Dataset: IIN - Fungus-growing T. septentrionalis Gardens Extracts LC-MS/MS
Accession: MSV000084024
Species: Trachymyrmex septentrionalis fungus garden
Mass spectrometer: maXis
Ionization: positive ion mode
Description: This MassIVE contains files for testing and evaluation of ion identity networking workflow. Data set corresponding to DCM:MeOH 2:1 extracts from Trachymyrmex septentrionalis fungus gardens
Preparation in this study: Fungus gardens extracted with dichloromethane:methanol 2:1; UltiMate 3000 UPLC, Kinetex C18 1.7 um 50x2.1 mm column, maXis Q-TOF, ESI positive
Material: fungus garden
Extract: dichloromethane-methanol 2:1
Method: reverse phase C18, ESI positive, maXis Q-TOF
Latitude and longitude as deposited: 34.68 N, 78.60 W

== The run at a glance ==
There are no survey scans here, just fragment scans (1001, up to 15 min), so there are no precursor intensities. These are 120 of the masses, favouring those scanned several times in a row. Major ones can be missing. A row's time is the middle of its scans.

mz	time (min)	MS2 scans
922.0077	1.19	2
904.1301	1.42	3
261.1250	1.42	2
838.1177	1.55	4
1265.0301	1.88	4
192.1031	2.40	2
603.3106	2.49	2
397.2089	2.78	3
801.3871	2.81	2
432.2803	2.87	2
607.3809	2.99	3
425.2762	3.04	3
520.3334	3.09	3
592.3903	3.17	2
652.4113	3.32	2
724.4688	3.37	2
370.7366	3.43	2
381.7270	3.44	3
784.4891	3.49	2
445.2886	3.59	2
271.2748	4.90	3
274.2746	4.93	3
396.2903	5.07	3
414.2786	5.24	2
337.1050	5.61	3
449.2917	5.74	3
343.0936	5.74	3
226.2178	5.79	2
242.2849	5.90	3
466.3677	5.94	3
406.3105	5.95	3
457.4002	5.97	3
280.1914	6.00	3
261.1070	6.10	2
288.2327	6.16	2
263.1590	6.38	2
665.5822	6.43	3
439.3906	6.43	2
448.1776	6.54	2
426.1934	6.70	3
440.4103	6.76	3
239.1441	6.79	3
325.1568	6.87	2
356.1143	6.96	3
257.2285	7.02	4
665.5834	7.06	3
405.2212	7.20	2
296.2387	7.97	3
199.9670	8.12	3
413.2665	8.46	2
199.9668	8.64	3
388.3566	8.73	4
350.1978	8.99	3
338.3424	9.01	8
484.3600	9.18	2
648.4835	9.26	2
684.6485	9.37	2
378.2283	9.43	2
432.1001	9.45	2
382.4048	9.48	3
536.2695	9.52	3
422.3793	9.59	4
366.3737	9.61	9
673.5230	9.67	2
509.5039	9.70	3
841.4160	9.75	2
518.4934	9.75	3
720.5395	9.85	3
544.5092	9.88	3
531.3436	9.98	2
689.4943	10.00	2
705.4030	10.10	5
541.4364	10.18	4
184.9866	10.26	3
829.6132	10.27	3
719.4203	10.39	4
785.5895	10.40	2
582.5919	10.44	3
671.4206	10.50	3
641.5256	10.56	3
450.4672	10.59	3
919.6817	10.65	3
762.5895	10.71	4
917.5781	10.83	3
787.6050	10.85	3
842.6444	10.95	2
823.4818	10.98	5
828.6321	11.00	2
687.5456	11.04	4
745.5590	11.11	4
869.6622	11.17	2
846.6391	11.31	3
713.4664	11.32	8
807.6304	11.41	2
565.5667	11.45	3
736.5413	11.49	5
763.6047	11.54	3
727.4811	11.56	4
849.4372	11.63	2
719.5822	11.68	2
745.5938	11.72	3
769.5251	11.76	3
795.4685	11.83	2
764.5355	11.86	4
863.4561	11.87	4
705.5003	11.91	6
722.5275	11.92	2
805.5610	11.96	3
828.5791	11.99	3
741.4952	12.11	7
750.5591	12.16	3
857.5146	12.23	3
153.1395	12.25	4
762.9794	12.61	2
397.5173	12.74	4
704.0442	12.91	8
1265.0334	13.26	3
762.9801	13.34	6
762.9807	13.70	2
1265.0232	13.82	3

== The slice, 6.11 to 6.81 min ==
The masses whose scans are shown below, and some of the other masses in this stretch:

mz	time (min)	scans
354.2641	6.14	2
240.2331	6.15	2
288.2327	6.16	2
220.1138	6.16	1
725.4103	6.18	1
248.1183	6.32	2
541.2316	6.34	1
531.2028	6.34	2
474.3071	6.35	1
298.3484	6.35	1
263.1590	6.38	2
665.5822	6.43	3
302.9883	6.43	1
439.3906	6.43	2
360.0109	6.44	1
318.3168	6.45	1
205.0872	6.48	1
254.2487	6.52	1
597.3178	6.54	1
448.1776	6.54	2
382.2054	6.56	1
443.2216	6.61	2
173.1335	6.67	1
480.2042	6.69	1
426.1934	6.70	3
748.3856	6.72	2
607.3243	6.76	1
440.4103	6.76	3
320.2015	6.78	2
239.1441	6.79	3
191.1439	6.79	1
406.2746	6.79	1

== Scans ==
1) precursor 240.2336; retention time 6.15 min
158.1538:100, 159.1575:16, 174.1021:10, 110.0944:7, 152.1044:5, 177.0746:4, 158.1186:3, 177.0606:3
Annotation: Likely formula C15H29NO ([M+H]+, ion C15H30NO+). This scan alone may not settle the call.

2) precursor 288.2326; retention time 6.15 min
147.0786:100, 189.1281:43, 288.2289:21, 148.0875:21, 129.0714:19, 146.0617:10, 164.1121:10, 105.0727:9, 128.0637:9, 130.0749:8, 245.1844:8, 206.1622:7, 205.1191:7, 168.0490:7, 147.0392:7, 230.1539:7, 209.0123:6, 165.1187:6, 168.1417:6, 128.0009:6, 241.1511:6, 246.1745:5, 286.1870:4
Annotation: Tentative composition C19H30NO+. This scan alone may not settle the call. Some main peaks are unassigned, so the spectrum may be mixed.

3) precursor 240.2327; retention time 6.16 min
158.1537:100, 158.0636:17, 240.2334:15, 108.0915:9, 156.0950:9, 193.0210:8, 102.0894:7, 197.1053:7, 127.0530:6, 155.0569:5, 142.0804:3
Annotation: Likely formula C15H29NO ([M+H]+, ion C15H30NO+). This scan alone may not settle the call.

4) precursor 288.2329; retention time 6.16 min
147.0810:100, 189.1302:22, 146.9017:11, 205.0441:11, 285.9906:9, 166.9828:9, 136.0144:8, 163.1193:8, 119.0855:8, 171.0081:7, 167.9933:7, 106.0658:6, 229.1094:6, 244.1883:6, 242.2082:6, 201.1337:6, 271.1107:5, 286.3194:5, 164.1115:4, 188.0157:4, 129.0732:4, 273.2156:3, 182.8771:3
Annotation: Tentative composition C19H30NO+. This scan alone may not settle the call.

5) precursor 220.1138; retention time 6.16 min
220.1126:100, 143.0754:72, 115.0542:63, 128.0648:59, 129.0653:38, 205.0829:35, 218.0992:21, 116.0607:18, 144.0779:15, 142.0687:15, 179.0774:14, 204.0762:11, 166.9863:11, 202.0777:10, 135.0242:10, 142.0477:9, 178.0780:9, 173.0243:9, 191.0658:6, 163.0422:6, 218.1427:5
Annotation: Composition C16H14N+; not identified further. This scan alone may not settle the call. Some main peaks are unassigned, so the spectrum may be mixed.

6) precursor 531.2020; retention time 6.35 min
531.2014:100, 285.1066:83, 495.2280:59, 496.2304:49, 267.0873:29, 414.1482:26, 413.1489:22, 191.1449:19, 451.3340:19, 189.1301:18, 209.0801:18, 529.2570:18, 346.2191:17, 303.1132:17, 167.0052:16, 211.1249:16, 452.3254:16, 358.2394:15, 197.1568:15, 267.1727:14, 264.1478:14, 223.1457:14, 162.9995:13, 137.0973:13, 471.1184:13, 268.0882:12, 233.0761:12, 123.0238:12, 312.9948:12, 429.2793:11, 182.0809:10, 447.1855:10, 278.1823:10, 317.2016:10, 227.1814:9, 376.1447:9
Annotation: Neutral losses: HCl to 495.2280. By mass alone: 137.0973 C9H13O+.

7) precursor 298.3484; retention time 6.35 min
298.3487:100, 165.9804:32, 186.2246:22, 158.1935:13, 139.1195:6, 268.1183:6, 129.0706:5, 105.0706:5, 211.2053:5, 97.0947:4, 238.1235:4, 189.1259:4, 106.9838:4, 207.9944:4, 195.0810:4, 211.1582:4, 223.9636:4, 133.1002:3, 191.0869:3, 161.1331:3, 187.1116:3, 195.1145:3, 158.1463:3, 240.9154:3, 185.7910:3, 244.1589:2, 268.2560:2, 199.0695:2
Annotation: Composition C20H44N+; not identified further. This scan alone may not settle the call.

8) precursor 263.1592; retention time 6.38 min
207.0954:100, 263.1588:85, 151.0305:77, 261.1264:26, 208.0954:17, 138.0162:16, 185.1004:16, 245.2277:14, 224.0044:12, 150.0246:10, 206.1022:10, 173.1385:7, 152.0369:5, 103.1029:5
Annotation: Neutral losses: C4H8 to 207.0954. By mass alone: 173.1385 C7H17N4O+.

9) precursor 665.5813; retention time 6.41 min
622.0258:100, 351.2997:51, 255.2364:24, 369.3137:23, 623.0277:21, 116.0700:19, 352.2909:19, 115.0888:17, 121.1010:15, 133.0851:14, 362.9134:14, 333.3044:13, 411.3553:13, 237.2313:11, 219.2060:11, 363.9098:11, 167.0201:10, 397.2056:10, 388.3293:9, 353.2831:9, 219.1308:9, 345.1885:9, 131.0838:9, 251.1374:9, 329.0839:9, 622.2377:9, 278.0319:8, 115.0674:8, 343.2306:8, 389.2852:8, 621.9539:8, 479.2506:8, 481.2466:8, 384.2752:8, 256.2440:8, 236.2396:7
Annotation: Tentative composition C40H77N2O5+. This spectrum alone may not be enough to confirm it. Some main peaks are unassigned, so the spectrum may be mixed.

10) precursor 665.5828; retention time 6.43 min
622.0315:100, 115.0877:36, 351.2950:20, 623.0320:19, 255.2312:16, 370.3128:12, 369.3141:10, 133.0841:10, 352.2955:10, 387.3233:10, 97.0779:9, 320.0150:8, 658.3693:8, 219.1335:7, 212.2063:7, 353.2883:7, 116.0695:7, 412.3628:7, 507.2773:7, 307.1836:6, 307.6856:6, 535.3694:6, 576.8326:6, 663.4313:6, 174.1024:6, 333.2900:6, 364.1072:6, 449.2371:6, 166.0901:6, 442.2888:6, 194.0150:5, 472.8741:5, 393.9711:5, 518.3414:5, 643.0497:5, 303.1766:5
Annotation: Tentative composition C40H77N2O5+. This spectrum alone may not be enough to confirm it. Some main peaks are unassigned, so the spectrum may be mixed.

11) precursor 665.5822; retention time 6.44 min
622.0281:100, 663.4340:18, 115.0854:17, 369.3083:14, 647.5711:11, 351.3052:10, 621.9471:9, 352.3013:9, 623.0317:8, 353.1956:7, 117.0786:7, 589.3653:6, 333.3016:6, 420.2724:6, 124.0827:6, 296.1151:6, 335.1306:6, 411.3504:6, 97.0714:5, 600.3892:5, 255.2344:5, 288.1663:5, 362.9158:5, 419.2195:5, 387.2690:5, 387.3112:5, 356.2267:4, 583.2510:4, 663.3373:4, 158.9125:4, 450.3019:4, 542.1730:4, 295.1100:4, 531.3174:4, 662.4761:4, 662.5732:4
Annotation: Neutral losses: H2O to 647.5711. By mass alone: 115.0854 C5H11N2O+.

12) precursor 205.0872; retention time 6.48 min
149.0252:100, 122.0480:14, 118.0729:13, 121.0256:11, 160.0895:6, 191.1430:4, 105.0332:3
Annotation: Neutral losses: C4H8 to 149.0252. Tentative composition C12H13O3+. This scan alone may not settle the call. Some main peaks are unassigned, so the spectrum may be mixed.

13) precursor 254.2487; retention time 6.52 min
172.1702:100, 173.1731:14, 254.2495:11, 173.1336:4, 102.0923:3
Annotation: Tentative composition C16H32NO+. This scan alone may not settle the call.
Structure candidates for C16H31NO [M+H]+, most likely first:
- N-cyclohexyldecanamide, CCCCCCCCCC(=O)NC1CCCCC1 0.17
- not listed 0.83

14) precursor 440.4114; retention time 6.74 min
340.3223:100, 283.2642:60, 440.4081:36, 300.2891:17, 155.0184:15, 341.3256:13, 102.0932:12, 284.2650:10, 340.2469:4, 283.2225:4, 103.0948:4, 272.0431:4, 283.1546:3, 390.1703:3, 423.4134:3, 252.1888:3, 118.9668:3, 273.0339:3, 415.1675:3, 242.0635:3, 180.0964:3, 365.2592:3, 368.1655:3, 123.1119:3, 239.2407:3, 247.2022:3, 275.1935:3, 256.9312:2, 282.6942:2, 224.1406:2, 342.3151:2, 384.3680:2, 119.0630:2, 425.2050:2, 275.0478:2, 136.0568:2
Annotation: Likely formula C27H53NO3 ([M+H]+, ion C27H54NO3+). This scan alone may not settle the call.
Structure candidates for C27H53NO3 [M+H]+, most likely first:
- CCCCCCCCCCCCCCCC(=O)OCCN1C(C)(C)CC(O)CC1(C)C (in silico) 0.16
- not listed 0.84

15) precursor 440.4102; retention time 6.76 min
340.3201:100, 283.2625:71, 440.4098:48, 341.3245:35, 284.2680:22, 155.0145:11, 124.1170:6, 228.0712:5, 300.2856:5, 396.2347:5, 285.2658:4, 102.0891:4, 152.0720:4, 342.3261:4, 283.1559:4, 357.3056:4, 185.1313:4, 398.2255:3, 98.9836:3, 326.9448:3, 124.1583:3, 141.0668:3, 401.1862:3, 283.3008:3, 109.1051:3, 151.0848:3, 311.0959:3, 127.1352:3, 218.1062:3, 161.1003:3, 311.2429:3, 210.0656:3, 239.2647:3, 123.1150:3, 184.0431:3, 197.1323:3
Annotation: Likely formula C27H53NO3 ([M+H]+, ion C27H54NO3+). This scan alone may not settle the call.
Structure candidates for C27H53NO3 [M+H]+, most likely first:
- CCCCCCCCCCCCCCCC(=O)OCCN1C(C)(C)CC(O)CC1(C)C (in silico) 0.18
- not listed 0.82

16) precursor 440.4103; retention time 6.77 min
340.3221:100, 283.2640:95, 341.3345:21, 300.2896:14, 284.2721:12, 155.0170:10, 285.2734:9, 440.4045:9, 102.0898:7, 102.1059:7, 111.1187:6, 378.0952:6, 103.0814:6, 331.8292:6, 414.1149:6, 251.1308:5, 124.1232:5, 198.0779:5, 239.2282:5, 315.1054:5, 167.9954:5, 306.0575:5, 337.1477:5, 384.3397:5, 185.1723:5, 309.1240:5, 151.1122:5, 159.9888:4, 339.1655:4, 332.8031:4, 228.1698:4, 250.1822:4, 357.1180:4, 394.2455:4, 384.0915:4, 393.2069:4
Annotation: Tentative composition C27H54NO3+.

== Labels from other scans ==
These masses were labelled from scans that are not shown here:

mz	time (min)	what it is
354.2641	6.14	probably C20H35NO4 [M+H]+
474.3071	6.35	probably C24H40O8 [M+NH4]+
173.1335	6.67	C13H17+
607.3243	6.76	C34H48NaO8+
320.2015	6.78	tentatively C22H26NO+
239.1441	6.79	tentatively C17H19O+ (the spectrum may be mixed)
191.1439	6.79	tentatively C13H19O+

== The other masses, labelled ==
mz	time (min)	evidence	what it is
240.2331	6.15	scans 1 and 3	probably C15H29NO [M+H]+
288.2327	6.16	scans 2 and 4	tentatively C19H30NO+ (the spectrum may be mixed)
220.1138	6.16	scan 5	probably C16H14N+ (the spectrum may be mixed)
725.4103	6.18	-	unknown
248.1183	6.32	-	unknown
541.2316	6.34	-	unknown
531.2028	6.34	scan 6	unknown
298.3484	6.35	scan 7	probably C20H44N+
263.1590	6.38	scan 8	unknown
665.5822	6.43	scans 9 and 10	tentatively C40H77N2O5+ (the spectrum may be mixed)
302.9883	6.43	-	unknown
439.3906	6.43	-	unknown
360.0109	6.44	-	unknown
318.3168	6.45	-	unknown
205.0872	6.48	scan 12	tentatively C12H13O3+ (the spectrum may be mixed)
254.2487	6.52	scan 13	tentatively C16H32NO+
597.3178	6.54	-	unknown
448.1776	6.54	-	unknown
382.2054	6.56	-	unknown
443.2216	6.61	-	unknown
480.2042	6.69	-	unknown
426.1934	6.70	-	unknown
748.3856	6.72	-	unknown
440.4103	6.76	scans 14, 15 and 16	probably C27H53NO3 [M+H]+
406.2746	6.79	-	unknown